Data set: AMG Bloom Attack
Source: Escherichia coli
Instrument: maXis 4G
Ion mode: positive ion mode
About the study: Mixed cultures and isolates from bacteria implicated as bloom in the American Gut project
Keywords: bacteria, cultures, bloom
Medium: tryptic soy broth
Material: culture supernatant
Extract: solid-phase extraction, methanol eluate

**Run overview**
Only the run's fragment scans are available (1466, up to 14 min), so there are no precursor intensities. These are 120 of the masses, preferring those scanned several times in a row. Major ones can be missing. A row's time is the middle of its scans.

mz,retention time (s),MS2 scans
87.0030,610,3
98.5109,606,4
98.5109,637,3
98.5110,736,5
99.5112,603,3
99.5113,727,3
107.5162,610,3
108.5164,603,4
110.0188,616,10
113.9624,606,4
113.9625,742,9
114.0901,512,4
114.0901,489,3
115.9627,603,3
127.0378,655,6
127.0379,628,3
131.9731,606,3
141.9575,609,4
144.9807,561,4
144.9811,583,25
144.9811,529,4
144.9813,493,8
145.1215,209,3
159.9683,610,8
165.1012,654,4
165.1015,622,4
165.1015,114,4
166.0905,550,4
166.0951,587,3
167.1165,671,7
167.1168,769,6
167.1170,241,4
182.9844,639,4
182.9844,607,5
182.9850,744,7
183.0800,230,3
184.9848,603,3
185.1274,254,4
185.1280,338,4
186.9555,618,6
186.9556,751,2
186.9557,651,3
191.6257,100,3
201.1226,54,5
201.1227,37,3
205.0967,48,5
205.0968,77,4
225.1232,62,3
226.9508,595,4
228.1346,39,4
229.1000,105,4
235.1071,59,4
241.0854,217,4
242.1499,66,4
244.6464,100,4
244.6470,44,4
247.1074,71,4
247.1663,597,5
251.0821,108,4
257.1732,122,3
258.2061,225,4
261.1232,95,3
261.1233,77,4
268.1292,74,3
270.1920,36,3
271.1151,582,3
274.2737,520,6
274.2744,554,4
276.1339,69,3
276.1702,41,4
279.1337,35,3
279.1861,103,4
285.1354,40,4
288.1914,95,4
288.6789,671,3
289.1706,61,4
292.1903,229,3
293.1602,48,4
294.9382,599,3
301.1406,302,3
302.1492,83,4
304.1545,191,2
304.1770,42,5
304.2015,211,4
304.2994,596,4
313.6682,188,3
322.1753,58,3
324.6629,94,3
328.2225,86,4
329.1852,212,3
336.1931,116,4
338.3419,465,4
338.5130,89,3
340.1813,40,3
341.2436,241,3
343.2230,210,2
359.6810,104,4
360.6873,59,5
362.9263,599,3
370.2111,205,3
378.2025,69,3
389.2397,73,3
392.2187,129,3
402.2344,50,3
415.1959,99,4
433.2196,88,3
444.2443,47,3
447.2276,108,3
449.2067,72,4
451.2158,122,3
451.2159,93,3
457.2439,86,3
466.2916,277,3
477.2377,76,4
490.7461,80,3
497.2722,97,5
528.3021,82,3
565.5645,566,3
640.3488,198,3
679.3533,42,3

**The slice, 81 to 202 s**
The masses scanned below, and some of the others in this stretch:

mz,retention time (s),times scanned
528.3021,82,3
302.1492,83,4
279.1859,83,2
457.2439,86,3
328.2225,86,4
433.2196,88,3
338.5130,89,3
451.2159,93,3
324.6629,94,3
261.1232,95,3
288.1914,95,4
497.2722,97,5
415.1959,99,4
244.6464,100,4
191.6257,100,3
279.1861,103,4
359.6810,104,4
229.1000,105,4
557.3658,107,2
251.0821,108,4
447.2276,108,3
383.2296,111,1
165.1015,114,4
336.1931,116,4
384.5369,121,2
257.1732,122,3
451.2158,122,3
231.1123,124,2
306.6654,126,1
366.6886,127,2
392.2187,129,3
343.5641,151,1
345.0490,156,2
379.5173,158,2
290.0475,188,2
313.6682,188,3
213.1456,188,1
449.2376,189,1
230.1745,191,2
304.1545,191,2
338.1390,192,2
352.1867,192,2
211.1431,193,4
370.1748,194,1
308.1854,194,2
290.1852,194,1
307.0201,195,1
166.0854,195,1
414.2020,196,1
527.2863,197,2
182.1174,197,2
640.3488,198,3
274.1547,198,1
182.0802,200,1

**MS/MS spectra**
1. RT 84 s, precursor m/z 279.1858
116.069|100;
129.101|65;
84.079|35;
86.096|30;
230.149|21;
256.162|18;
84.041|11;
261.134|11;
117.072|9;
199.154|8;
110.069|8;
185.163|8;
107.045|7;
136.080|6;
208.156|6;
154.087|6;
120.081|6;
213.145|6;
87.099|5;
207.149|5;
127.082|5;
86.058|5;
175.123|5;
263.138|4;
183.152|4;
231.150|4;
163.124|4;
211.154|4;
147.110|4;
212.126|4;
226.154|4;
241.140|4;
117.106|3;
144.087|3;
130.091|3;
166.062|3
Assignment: Small ions: 116.069 C5H10NO2+, 86.096 C5H12N+, 84.079 C5H10N+.

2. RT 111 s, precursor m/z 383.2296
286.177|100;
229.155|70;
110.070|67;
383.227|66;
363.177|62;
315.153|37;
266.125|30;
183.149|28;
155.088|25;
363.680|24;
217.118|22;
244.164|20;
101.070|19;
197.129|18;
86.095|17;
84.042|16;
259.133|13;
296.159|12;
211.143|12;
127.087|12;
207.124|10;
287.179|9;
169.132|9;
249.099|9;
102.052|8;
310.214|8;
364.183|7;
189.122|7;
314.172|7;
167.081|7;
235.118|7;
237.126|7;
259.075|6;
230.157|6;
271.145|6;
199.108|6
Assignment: Small ions: 127.087 C6H11N2O+, 101.070 C4H9N2O+, 86.095 C5H12N+.

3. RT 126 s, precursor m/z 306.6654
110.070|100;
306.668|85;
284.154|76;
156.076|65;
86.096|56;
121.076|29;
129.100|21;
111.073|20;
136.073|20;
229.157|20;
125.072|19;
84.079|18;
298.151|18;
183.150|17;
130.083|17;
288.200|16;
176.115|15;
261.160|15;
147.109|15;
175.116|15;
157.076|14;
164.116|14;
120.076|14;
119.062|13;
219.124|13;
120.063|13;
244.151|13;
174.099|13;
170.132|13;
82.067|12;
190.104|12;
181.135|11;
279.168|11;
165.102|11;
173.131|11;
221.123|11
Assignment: Small ions: 86.096 C5H12N+, 84.079 C5H10N+.

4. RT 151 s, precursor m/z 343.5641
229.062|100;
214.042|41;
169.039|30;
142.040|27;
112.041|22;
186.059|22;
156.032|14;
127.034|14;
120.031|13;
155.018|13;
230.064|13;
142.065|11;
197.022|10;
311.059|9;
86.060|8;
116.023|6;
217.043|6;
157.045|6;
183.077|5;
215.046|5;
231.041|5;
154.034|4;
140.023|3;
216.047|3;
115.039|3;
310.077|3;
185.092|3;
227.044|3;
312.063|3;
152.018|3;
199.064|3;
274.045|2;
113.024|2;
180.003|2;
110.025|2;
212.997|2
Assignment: Small ions: 142.065 C10H8N+, 86.060 C4H8NO+.

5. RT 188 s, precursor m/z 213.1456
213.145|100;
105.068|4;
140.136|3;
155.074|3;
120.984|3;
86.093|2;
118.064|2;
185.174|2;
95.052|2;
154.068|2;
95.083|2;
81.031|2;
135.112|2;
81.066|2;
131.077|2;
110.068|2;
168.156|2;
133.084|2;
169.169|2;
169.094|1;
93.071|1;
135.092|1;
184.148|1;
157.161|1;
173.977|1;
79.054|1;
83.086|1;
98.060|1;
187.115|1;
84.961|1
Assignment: Ion formula C10H22NaO3+; adduct and structure open. This ion alone may not settle the call.

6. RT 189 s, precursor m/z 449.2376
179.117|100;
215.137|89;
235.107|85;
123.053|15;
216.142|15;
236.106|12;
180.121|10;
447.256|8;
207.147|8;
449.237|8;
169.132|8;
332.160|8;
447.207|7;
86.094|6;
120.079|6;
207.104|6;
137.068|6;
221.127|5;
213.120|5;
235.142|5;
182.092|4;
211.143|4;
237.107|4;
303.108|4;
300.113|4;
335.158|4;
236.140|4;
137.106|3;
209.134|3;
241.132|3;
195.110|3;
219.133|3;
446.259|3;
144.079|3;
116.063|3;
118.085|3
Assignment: Ion C22H33N4O6+, likely [M+H]+ of C22H32N4O6; structure open. (p = 0.78).
Peak formulas, by exact mass:
  449.237: C22H33N4O6+ (precursor)
  237.107: C8H17N2O6+
  236.106: C16H14NO+
  235.142: C13H19N2O2+
  235.107: C12H15N2O3+
  221.127: C12H17N2O2+
  215.137: C10H19N2O3+
  213.120: C10H17N2O3+
  211.143: C11H19N2O2+
  207.147: C12H19N2O+
  182.092: C8H12N3O2+
  179.117: C10H15N2O+
  169.132: C9H17N2O+
  137.068: C7H9N2O+
  123.053: C6H7N2O+
  120.079: C8H10N+
  86.094: C5H12N+

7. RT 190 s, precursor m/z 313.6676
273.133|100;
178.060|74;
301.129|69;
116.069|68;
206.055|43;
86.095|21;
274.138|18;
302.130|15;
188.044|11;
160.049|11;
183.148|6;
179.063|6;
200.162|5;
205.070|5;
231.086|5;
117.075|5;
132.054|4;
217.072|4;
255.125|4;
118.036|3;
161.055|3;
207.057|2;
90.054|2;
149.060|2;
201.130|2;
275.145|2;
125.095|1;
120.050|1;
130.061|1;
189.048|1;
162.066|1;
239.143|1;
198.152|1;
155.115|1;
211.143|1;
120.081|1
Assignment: Small ions: 86.095 C5H12N+.

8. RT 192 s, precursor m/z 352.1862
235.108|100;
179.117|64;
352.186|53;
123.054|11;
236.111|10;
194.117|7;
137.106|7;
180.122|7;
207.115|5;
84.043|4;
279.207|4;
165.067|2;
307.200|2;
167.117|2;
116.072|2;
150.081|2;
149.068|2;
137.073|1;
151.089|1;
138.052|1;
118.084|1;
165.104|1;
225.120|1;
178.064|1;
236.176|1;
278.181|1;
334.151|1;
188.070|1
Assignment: Small ions: 137.106 C8H13N2+. Candidate ion formulas, none certain: C17H26N3O5+ 0.18.

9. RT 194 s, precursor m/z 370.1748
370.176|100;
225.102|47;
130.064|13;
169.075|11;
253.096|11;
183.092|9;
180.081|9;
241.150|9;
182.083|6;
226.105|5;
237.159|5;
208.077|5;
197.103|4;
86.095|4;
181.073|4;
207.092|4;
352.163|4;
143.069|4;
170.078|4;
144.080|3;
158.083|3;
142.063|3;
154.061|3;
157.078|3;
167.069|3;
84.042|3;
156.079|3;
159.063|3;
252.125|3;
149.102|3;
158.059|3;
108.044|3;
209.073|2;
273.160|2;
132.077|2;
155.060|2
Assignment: Small ions: 144.080 C10H10N+, 86.095 C5H12N+.

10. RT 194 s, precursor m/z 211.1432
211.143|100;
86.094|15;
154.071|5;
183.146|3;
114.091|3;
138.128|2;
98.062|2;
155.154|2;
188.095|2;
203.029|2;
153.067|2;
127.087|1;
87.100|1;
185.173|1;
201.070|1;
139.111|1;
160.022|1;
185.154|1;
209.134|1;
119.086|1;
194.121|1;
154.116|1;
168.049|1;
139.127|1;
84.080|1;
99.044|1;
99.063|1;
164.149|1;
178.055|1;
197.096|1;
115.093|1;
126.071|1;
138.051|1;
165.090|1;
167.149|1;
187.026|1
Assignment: [M+H]+ of C11H18N2O2; a weak lead is Cyclo(proline-leucine), CC(C)CC1NC(=O)C2CCCN2C1=O or something close to it. (p = 0.58). Likely class: Carboxylic acids and derivatives.
Peak formulas, by exact mass:
  211.143: C11H19N2O2+ (precursor)
  183.146: C10H19N2O+ (loss of CO)
  165.090: C10H13O2+ (loss of CH6N2)
  155.154: C9H19N2+ (loss of C2O2)
  139.111: C9H15O+ (loss of C2H4N2O)
  127.087: C6H11N2O+ (loss of C5H8O)
  119.086: C9H11+ (loss of C2H8N2O2)
  114.091: C6H12NO+ (loss of C5H7NO)
  99.044: C5H7O2+
  86.094: C5H12N+
  84.080: C5H10N+

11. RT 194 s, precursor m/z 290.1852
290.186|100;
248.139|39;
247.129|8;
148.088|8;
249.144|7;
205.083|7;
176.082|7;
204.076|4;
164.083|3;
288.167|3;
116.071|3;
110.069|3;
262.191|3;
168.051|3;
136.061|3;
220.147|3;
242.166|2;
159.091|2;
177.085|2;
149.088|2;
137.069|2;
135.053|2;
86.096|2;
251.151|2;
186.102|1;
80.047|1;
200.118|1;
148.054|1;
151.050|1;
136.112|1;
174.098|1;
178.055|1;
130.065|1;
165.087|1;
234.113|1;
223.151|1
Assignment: Ion C16H24N3O2+, likely [M+H]+ of C16H23N3O2; structure open. (p = 0.71).
Peak formulas, by exact mass:
  290.186: C16H24N3O2+ (precursor)
  262.191: C15H24N3O+ (loss of CO)
  248.139: C13H18N3O2+ (loss of C3H6)
  204.076: C10H10N3O2+ (loss of C6H14)
  159.091: C10H11N2+
  137.069: C7H9N2O+
  135.053: C7H7N2O+
  116.071: C5H10NO2+
  110.069: C5H8N3+
  86.096: C5H12N+

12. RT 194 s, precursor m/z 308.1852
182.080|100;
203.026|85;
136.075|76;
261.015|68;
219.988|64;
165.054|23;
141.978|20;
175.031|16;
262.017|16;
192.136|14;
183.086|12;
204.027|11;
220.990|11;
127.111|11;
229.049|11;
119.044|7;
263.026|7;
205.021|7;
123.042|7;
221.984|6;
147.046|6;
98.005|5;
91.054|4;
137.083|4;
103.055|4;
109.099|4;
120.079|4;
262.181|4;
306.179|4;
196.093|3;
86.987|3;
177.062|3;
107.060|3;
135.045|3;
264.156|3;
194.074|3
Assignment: [M+H]+ of C17H25NO4; probably Tyr-C8:0, CCCCCCCC(=O)NC(Cc1ccc(O)cc1)C(=O)O or a near isomer.

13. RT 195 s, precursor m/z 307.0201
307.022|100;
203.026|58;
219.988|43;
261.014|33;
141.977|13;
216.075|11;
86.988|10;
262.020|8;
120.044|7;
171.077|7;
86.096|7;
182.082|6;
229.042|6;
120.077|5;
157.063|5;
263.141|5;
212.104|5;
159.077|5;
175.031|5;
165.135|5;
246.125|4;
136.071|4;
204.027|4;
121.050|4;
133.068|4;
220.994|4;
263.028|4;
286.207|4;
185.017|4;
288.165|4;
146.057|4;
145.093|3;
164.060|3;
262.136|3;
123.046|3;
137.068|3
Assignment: Mass differences fit CH2O2 to 261.014. Candidate ion formulas, none certain: C13H11N2O3S2+ 0.80. Top candidate: [M+H]+ of C13H10N2O3S2. If C13H11N2O3S2+: fragments: 263.028 C12H11N2OS2+, 261.014 C12H9N2OS2+, 229.042 C12H9N2OS+, 219.988 C10H6NOS2+, 203.026 C10H7N2OS+, 175.031 C9H7N2S+, 157.063 C11H9O+, 141.977 C5H4NS2+, 120.044 C7H6NO+, 86.988 C3H3OS+.

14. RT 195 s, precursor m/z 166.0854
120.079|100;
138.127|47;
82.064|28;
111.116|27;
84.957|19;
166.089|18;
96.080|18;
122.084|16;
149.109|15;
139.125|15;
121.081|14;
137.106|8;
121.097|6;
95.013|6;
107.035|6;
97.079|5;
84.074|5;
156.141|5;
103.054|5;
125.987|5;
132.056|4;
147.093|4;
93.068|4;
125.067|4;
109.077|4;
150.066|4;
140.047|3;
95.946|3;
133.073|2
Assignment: Ion C9H12NO2+, likely [M+H]+ of C9H11NO2; structure open.

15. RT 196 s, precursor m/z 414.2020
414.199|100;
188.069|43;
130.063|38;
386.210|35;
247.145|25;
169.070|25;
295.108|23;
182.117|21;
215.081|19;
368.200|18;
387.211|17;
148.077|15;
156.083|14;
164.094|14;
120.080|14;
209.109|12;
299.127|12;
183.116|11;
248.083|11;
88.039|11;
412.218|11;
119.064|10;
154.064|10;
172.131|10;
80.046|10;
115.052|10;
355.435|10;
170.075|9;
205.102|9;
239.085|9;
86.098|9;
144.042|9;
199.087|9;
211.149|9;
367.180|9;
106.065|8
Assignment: Ion formula probably C22H28N3O5+. This scan alone may not settle the call. (p = 0.81).
Peak formulas, by exact mass:
  414.199: C22H28N3O5+ (precursor)
  299.127: C18H19O4+
  247.145: C19H19+
  239.085: C19H11+
  215.081: C12H11N2O2+
  188.069: C11H10NO2+
  183.116: C14H15+
  182.117: C10H16NO2+
  172.131: C9H18NO2+
  154.064: C11H8N+
  144.042: C9H6NO+
  130.063: C9H8N+
  120.080: C8H10N+
  115.052: C9H7+
  106.065: C7H8N+
  88.039: C3H6NO2+

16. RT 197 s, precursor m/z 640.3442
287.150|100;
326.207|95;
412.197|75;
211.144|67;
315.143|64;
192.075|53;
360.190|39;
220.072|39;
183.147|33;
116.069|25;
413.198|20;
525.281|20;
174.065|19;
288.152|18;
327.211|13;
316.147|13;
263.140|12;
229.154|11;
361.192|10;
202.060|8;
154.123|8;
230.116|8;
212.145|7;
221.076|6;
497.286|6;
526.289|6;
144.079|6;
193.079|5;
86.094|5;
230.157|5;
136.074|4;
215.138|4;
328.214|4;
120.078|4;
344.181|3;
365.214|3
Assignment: Ion C32H46N7O7+, likely [M+H]+ of C32H45N7O7; structure open. (p = 0.80).
Peak formulas, by exact mass:
  412.197: C21H26N5O4+
  263.140: C19H19O+
  230.116: C14H16NO2+
  215.138: C10H19N2O3+
  211.144: C11H19N2O2+
  202.060: C10H8N3O2+
  192.075: C9H10N3O2+
  183.147: C10H19N2O+
  174.065: C9H8N3O+
  154.123: C9H16NO+
  144.079: C10H10N+
  136.074: C8H10NO+
  116.069: C5H10NO2+
  86.094: C5H12N+

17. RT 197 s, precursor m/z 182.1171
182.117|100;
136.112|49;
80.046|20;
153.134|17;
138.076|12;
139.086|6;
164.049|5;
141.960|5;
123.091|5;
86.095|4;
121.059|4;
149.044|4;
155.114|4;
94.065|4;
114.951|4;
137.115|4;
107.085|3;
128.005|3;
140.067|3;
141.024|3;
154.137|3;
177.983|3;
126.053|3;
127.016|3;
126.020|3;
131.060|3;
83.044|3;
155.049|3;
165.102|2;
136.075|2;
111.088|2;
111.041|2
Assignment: Ion formula C10H16NO2+; adduct and structure open.

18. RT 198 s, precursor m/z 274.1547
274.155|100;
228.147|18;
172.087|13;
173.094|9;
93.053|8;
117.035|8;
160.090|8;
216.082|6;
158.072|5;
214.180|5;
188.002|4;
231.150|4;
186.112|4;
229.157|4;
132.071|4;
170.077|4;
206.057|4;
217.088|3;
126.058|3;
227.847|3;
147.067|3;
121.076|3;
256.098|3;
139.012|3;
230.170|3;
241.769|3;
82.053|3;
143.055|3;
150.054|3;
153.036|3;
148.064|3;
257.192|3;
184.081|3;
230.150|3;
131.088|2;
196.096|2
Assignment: Mass differences fit CH2O2 to 228.147. Candidate ion formulas, none certain: C15H20N3O2+ 0.46.

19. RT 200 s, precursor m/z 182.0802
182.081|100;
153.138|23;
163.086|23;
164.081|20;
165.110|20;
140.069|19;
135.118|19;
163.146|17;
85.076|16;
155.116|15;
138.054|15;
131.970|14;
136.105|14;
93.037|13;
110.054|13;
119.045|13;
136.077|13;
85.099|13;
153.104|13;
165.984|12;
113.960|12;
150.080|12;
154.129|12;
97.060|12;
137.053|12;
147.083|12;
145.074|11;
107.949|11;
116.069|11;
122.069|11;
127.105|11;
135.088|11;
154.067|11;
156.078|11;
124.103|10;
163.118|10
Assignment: Ion formula probably C9H12NO3+. This scan alone may not settle the call. Much of the strong signal is not assigned to this ion.

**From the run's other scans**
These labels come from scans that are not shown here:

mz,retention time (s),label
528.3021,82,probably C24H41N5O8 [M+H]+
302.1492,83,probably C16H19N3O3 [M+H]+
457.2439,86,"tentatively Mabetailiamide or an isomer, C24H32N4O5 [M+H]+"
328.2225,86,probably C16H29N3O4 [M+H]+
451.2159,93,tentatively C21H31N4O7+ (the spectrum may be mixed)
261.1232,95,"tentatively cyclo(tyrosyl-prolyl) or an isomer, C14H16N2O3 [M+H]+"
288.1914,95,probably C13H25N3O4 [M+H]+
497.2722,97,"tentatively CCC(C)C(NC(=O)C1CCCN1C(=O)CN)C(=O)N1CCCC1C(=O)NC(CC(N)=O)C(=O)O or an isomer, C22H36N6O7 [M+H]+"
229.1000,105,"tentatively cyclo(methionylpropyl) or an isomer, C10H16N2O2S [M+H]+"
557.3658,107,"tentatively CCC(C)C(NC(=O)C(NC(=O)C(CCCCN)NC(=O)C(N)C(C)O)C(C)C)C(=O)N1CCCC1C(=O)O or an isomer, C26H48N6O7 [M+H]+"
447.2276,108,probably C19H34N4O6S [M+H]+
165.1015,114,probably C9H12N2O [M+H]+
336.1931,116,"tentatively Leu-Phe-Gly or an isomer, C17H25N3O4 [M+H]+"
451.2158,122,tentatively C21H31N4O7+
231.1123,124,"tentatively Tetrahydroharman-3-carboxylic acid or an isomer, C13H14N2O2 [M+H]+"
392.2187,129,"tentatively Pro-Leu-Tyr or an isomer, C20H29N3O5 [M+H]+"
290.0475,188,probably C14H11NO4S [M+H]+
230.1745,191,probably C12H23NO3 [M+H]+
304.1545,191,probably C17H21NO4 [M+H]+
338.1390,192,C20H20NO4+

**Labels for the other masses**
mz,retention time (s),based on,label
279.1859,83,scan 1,unknown
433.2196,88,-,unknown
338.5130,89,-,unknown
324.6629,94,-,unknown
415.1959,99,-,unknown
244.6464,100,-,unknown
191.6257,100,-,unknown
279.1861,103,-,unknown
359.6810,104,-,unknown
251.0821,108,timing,probably [M+Na]+ of the molecule that gives 229.1000 (tentatively cyclo(methionylpropyl) or an isomer)
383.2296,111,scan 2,unknown
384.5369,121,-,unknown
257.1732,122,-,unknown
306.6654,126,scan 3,unknown
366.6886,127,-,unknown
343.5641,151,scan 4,unknown
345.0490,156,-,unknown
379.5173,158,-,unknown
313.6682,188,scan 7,unknown
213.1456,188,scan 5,probably C10H22NaO3+
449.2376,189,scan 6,probably C22H32N4O6 [M+H]+
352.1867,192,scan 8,unknown
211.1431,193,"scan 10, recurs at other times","tentatively Cyclo(proline-leucine) or an isomer, C11H18N2O2 [M+H]+ (perhaps background, or a peak's tail)"
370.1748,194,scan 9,unknown
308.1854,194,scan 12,"likely Tyr-C8:0 or an isomer, C17H25NO4 [M+H]+"
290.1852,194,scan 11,probably C16H23N3O2 [M+H]+
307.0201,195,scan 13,unknown
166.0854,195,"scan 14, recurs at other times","probably C9H11NO2 [M+H]+ (perhaps background, or a peak's tail)"
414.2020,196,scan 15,tentatively C22H28N3O5+
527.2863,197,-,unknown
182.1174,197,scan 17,probably C10H16NO2+
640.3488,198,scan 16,probably C32H45N7O7 [M+H]+
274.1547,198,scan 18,unknown
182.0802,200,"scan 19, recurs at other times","tentatively C9H12NO3+ (the spectrum may be mixed) (perhaps background, or a peak's tail)"

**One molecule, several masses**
- At 105 s, 2 masses probably come from one molecule, tentatively cyclo(methionylpropyl) or an isomer (C10H16N2O2S): 229.1000 [M+H]+ and 251.0821 [M+Na]+.